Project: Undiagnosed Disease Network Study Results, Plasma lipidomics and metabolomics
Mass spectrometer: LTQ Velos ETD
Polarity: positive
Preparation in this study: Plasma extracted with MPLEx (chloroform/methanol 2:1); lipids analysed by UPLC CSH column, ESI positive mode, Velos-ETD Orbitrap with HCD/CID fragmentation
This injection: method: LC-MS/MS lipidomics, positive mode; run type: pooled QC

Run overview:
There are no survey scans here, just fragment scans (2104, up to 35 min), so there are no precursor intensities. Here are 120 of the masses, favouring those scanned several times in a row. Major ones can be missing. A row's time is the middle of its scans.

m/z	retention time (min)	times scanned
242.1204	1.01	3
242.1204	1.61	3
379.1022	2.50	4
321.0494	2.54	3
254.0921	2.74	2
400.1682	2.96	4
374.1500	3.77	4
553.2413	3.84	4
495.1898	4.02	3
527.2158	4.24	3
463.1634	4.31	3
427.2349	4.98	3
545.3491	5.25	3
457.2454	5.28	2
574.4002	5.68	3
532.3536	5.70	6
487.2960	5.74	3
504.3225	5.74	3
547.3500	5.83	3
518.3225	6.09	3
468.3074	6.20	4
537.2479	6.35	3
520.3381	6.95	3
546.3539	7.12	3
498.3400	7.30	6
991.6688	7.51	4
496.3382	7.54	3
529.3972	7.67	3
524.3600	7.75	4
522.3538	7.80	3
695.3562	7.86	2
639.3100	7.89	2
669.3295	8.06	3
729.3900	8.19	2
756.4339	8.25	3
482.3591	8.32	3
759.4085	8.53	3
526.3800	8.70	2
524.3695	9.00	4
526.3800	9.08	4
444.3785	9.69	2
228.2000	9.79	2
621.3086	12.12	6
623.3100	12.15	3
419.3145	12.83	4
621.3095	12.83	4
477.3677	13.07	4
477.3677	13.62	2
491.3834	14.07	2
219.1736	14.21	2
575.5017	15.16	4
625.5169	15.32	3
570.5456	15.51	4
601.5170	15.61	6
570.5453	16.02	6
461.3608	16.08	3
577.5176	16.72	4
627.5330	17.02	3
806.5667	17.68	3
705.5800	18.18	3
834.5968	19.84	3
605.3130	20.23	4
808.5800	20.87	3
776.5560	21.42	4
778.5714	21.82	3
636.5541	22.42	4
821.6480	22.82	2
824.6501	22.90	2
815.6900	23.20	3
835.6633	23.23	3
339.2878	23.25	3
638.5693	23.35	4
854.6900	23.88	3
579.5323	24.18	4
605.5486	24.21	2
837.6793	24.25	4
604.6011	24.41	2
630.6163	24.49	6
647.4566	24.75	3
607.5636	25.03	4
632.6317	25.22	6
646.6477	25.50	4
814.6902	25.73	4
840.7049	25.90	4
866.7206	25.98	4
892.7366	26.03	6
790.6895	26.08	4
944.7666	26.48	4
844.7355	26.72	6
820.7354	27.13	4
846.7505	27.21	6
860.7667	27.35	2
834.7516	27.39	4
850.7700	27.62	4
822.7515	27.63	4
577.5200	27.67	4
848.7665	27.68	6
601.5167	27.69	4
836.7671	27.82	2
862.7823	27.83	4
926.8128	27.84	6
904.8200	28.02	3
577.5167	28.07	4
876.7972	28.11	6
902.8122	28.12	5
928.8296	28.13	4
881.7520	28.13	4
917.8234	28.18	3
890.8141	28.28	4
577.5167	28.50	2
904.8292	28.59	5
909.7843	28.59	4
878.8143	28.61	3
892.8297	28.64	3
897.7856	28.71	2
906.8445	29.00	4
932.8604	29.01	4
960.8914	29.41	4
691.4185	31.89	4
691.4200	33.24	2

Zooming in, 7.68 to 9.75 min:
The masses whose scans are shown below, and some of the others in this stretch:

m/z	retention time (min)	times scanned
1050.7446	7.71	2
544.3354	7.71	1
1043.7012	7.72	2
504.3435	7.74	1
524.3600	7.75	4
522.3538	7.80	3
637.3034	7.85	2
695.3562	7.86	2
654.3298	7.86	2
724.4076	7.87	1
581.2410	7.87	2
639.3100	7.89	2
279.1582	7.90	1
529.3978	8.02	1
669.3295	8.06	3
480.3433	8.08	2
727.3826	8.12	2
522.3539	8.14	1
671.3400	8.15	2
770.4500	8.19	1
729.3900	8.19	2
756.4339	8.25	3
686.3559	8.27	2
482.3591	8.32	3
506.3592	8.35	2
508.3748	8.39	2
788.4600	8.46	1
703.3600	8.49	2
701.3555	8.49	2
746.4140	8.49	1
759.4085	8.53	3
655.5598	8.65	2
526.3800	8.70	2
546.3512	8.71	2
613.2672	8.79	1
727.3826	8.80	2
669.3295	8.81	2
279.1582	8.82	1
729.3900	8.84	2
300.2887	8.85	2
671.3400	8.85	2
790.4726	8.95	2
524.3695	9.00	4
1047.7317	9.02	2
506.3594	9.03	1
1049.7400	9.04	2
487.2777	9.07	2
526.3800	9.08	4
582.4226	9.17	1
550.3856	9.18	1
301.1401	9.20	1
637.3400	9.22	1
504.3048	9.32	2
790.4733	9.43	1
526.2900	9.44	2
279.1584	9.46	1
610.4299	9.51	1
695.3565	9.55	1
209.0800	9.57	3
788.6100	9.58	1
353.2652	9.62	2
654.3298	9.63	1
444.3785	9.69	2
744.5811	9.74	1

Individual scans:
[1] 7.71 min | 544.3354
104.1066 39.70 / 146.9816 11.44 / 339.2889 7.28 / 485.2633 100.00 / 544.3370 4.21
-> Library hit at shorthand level: LPC 18:1 | C26H52NO7P | [M+Na]+. Double-bond position and branching are not determined.
Peak formulas, by exact mass:
m/z 544.3370 C26H52NNaO7P+ (precursor)
m/z 485.2633 C23H43NaO7P+
m/z 339.2889 C21H39O3+
m/z 146.9816 C2H5NaO4P+
m/z 104.1066 C5H14NO+

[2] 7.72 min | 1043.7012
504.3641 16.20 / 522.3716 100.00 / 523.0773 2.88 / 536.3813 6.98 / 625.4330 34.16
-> Comes out with scan 1, and together they fit one molecule, C26H52NO7P, as [M+Na]+ there and [2M+H]+ here. That would make the ion C52H105N2O14P2+.

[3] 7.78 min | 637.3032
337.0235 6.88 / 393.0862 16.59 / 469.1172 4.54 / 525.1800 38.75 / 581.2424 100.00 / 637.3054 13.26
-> Best ion formula, uncertain: C33H51O8P2+. This ion alone may not settle the call. (p = 0.60).
Peak formulas, by exact mass:
m/z 637.3054 C33H51O8P2+ (precursor)
m/z 581.2424 C29H43O8P2+
m/z 525.1800 C25H35O8P2+
m/z 469.1172 C21H27O8P2+
m/z 393.0862 C15H23O8P2+
m/z 337.0235 C11H15O8P2+

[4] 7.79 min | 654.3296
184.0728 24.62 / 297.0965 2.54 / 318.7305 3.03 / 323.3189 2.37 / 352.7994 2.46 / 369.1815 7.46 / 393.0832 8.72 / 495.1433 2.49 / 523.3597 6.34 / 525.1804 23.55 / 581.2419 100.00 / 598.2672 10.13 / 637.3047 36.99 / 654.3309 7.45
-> Best ion formula, uncertain: C33H54NO8P2+. (p = 0.58).
Peak formulas, by exact mass:
m/z 654.3309 C33H54NO8P2+ (precursor)
m/z 637.3047 C33H51O8P2+
m/z 598.2672 C29H46NO8P2+
m/z 581.2419 C29H43O8P2+
m/z 525.1804 C25H35O8P2+
m/z 369.1815 C19H30O5P+
m/z 184.0728 C5H15NO4P+

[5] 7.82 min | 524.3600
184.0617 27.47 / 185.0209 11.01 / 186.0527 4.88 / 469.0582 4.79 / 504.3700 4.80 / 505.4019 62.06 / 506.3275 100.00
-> Ion formula C26H53NO7P+; adduct and structure open. The selected precursor is its M+2 isotope peak.

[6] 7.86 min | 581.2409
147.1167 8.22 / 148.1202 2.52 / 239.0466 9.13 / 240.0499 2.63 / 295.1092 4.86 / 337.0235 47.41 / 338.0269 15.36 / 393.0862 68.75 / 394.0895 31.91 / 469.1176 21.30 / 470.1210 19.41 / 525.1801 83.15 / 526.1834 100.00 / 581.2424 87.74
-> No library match. Formula: undetermined. Losses from the precursor: C4H8 to 525.1801. Low-mass fragments fit 147.1167 C11H15+.

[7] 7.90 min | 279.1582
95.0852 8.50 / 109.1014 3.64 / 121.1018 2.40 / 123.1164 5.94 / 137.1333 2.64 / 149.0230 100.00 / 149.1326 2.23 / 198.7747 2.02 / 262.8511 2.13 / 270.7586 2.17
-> [M+H]+ of C16H22O4; a weak lead is Dibutyl phthalate, CCCCOC(=O)c1ccccc1C(=O)OCCCC or something close to it. (p = 0.51). Likely class: Benzene and substituted derivatives.
Peak formulas, by exact mass:
m/z 149.0230 C8H5O3+
m/z 123.1164 C9H15+
m/z 95.0852 C7H11+

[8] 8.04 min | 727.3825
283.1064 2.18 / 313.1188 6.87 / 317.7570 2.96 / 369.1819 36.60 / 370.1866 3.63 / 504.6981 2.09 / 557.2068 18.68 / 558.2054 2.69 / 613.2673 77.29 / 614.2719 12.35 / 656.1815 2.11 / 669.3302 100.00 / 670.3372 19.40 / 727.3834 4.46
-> Level 4: C38H47FN10O4 | [M+H]+.
Peak formulas, by exact mass:
m/z 727.3834 C38H48FN10O4+ (precursor)
m/z 670.3372 C36H43FN8O4+•
m/z 669.3302 C36H42FN8O4+
m/z 613.2673 C32H34FN8O4+
m/z 557.2068 C28H26FN8O4+

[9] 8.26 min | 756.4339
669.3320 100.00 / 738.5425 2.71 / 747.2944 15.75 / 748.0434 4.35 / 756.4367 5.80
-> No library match. Ranked ion formulas (unconfirmed): C35H66NO16+, score 0.23; C48H58N3O5+, score 0.08.

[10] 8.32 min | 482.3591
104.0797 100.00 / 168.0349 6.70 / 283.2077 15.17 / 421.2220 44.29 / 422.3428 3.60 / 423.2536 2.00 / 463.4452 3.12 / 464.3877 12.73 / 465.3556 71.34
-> Ion formula C24H53NO6P+; adduct and structure open. A better scan would help confirm this. Much of the strong signal is not assigned to this ion.

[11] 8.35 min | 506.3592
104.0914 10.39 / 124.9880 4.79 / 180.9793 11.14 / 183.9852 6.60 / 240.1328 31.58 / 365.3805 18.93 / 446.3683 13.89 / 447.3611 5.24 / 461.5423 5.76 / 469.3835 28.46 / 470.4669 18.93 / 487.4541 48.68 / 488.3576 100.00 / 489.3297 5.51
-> Best ion formula, uncertain: C26H53NO6P+.

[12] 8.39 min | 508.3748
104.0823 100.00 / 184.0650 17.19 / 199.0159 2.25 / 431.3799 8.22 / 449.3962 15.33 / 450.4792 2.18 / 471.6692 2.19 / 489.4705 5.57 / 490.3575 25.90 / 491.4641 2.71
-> Best ion formula, uncertain: C26H55NO6P+. (p = 0.56)

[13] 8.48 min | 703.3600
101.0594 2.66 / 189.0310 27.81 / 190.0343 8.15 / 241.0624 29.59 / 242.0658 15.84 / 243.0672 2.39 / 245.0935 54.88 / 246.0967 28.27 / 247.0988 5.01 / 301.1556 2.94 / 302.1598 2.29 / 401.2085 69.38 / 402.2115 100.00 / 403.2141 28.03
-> Best ion formula, uncertain: C35H59O10P2+. The selected precursor is its M+2 isotope peak. (p = 0.58)

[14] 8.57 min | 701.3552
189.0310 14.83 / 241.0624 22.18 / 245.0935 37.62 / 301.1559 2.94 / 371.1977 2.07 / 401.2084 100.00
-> Best ion formula, uncertain: C35H59O10P2+. (p = 0.75).
Peak formulas, by exact mass:
m/z 401.2084 C20H34O6P+
m/z 245.0935 C11H18O4P+
m/z 241.0624 C11H14O4P+
m/z 189.0310 C7H10O4P+

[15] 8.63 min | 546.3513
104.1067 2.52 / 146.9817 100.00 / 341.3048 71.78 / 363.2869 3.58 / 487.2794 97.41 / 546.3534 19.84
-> Probably LPC 18:0, C26H54NO7P, as [M+Na]+. (p = 0.74).
Peak formulas, by exact mass:
m/z 546.3534 C26H54NNaO7P+ (precursor)
m/z 487.2794 C23H45NaO7P+
m/z 341.3048 C21H41O3+
m/z 146.9817 C2H5NaO4P+

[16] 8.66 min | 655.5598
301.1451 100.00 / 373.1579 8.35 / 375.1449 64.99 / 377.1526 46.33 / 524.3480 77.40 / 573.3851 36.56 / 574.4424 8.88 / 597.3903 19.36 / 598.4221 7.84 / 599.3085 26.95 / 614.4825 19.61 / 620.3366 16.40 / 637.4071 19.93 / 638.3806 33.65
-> Best ion formula, uncertain: C38H75N2O6+. A better scan would help confirm this.

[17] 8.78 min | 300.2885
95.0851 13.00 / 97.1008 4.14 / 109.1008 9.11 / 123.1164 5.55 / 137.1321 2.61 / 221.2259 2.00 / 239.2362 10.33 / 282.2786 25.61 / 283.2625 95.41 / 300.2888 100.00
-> [M+H]+ of C18H37NO2; probably Palmitoylethanolamide, CCCCCCCCCCCCCCCC(=O)NCCO or a near isomer. (p = 0.75).
Peak formulas, by exact mass:
m/z 300.2888 C18H38NO2+ (precursor)
m/z 283.2625 C18H35O2+
m/z 282.2786 C18H36NO+
m/z 239.2362 C16H31O+
m/z 123.1164 C9H15+
m/z 109.1008 C8H13+
m/z 97.1008 C7H13+
m/z 95.0851 C7H11+

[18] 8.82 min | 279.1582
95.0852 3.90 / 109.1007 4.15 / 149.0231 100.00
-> [M+H]+ of C16H22O4; a weak lead is Dibutyl phthalate, CCCCOC(=O)c1ccccc1C(=O)OCCCC or something close to it. (p = 0.51).
Peak formulas, by exact mass:
m/z 149.0231 C8H5O3+
m/z 109.1007 C8H13+

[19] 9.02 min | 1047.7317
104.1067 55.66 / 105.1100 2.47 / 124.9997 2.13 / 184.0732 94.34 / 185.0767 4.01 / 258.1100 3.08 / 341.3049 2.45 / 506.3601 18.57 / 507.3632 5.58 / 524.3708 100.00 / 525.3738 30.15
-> Ion formula C52H109N2O14P2+; adduct and structure open. (p = 0.99).
Peak formulas, by exact mass:
m/z 184.0732 C5H15NO4P+
m/z 104.1067 C5H14NO+

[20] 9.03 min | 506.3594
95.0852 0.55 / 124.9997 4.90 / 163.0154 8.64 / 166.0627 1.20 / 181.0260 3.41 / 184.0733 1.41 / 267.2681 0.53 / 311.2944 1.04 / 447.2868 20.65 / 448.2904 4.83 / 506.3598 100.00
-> [M+H]+ of LPC O-18:2, C26H52NO6P; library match, given at the level the spectrum supports.
Peak formulas, by exact mass:
m/z 506.3598 C26H53NO6P+ (precursor)
m/z 447.2868 C23H44O6P+
m/z 184.0733 C5H15NO4P+
m/z 181.0260 C5H10O5P+
m/z 163.0154 C5H8O4P+
m/z 124.9997 C2H6O4P+

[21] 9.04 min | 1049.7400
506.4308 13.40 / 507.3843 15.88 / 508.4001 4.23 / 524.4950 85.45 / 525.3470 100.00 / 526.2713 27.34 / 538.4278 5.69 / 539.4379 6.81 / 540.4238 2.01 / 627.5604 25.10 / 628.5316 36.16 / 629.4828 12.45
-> Best ion formula, uncertain: C52H109N2O14P2+. The selected precursor is its M+2 isotope peak.

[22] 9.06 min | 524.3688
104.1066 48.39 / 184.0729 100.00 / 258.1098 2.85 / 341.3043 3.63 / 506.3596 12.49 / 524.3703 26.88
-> Fragments are those of a lysophosphatidylcholine. Mass fits LPC 18:0, C26H54NO7P, as [M+H]+.
Peak formulas, by exact mass:
m/z 524.3703 C26H55NO7P+ (precursor)
m/z 506.3596 C26H53NO6P+
m/z 184.0729 C5H15NO4P+
m/z 104.1066 C5H14NO+

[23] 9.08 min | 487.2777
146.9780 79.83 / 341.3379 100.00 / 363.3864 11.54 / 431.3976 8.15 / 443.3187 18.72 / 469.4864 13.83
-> Best ion formula, uncertain: C23H45NaO7P+. A better scan would help confirm this.

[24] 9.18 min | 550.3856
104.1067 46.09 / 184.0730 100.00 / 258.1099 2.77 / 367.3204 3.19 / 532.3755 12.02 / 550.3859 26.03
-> Fragments are those of a lysophosphatidylcholine. Mass fits LPC 20:1, C28H56NO7P, as [M+H]+.
Peak formulas, by exact mass:
m/z 550.3859 C28H57NO7P+ (precursor)
m/z 532.3755 C28H55NO6P+
m/z 184.0730 C5H15NO4P+
m/z 104.1067 C5H14NO+

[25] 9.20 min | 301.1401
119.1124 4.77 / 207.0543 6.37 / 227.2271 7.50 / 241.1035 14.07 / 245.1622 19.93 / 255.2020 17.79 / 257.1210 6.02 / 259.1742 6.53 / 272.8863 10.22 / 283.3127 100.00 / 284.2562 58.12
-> Best ion formula, uncertain: C16H22NaO4+. A better scan would help confirm this.

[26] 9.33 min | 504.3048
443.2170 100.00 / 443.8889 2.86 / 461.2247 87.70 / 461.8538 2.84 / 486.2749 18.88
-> Best ion formula, uncertain: C23H48NNaO7P+. A better scan would help confirm this. Much of the strong signal is not assigned to this ion.

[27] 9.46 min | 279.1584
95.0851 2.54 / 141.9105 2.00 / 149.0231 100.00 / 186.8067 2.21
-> Likely formula C16H22O4 ([M+H]+, ion C16H23O4+). (p = 0.95).
Peak formulas, by exact mass:
m/z 149.0231 C8H5O3+

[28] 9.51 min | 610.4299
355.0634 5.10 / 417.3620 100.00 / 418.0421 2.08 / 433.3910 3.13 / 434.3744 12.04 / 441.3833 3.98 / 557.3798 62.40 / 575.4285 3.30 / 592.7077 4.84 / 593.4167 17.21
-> Best ion formula, uncertain: C34H60NO8+. A better scan would help confirm this.

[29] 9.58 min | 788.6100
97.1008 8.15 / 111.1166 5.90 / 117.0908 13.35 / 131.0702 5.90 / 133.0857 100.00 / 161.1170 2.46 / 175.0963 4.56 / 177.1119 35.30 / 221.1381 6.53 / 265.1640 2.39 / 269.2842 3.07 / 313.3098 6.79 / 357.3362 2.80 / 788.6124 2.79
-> [M+NH4]+ of C40H82O13; a weak lead is CCCCCCCCCCCCCCCCOCCOCCOCCOCCOCCOCCOCCOCCOCCOCCOCCOCCO or something close to it. (p = 0.58).
Peak formulas, by exact mass:
m/z 788.6124 C40H86NO13+ (precursor)
m/z 313.3098 C20H41O2+
m/z 221.1381 C10H21O5+
m/z 177.1119 C8H17O4+
m/z 175.0963 C8H15O4+
m/z 133.0857 C6H13O3+
m/z 131.0702 C6H11O3+
m/z 117.0908 C6H13O2+
m/z 111.1166 C8H15+
m/z 97.1008 C7H13+

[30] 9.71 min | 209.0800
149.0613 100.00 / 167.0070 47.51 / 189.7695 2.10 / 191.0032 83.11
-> Likely formula C11H12O4 ([M+H]+, ion C11H13O4+). Much of the strong signal is not assigned to this ion.

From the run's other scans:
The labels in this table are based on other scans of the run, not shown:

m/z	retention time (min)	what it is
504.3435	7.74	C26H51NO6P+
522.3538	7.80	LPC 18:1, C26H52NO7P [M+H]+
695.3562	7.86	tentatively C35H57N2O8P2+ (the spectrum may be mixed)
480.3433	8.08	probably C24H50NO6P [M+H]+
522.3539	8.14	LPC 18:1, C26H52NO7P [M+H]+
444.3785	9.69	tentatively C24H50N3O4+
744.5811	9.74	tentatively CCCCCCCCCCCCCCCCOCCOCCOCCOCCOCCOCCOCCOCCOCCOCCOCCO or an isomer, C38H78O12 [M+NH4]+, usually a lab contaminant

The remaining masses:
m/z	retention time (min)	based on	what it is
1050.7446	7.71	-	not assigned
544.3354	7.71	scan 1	putatively LPC 18:1, C26H52NO7P [M+Na]+
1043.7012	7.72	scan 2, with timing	probably [2M+H]+ of the molecule that gives 544.3354 (putatively LPC 18:1)
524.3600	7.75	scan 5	perhaps an isotope peak of C26H53NO7P+
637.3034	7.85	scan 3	tentatively C33H51O8P2+
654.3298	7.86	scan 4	tentatively C33H54NO8P2+
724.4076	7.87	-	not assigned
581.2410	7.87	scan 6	not assigned
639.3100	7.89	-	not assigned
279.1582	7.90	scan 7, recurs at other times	tentatively Dibutyl phthalate or an isomer, C16H22O4 [M+H]+, usually a lab contaminant (perhaps background, or a peak's tail)
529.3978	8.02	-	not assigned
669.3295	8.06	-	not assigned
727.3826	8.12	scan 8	probably C38H47FN10O4 [M+H]+
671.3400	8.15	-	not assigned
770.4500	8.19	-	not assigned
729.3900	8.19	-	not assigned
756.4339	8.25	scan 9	not assigned
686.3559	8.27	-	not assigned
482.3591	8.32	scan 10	probably C24H53NO6P+ (the spectrum may be mixed)
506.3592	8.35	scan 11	tentatively C26H53NO6P+
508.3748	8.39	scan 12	tentatively C26H55NO6P+
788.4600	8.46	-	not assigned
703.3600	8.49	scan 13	perhaps an isotope peak of C35H59O10P2+
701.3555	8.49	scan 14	tentatively C35H59O10P2+
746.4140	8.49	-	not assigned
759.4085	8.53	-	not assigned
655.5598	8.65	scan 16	tentatively C38H75N2O6+
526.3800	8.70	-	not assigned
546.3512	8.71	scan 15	likely LPC 18:0, C26H54NO7P [M+Na]+
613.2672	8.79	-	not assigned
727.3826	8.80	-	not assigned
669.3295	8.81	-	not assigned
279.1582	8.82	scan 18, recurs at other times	tentatively Dibutyl phthalate or an isomer, C16H22O4 [M+H]+, usually a lab contaminant (perhaps background, or a peak's tail)
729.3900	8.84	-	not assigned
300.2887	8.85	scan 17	likely Palmitoylethanolamide or an isomer, C18H37NO2 [M+H]+
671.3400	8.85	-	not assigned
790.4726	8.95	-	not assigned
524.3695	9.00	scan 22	LPC 18:0, C26H54NO7P [M+H]+
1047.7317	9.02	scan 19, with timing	probably [2M+H]+ of the molecule that gives 524.3695 (LPC 18:0)
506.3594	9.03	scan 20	putatively LPC O-18:2, C26H52NO6P [M+H]+
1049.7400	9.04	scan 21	perhaps an isotope peak of C52H109N2O14P2+
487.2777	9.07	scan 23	tentatively C23H45NaO7P+
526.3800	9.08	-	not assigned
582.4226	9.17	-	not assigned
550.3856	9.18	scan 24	LPC 20:1, C28H56NO7P [M+H]+
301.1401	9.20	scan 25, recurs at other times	tentatively C16H22NaO4+ (perhaps background, or a peak's tail)
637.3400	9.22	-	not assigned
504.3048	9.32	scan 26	tentatively C23H48NNaO7P+ (the spectrum may be mixed)
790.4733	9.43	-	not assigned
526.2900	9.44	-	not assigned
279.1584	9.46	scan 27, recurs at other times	probably C16H22O4 [M+H]+ (perhaps background, or a peak's tail)
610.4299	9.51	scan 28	tentatively C34H60NO8+
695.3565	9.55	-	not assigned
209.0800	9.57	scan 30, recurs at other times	probably C11H12O4 [M+H]+ (the spectrum may be mixed) (perhaps background, or a peak's tail)
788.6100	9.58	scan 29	tentatively CCCCCCCCCCCCCCCCOCCOCCOCCOCCOCCOCCOCCOCCOCCOCCOCCOCCO or an isomer, C40H82O13 [M+NH4]+, usually a lab contaminant
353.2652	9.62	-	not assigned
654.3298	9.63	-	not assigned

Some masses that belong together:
- At 7.71 min, 2 masses probably come from one molecule, putatively LPC 18:1 (C26H52NO7P): 544.3354 [M+Na]+ and 1043.7012 [2M+H]+.
- At 9.00 min, 2 masses probably come from one molecule, LPC 18:0 (C26H54NO7P): 524.3695 [M+H]+ and 1047.7317 [2M+H]+.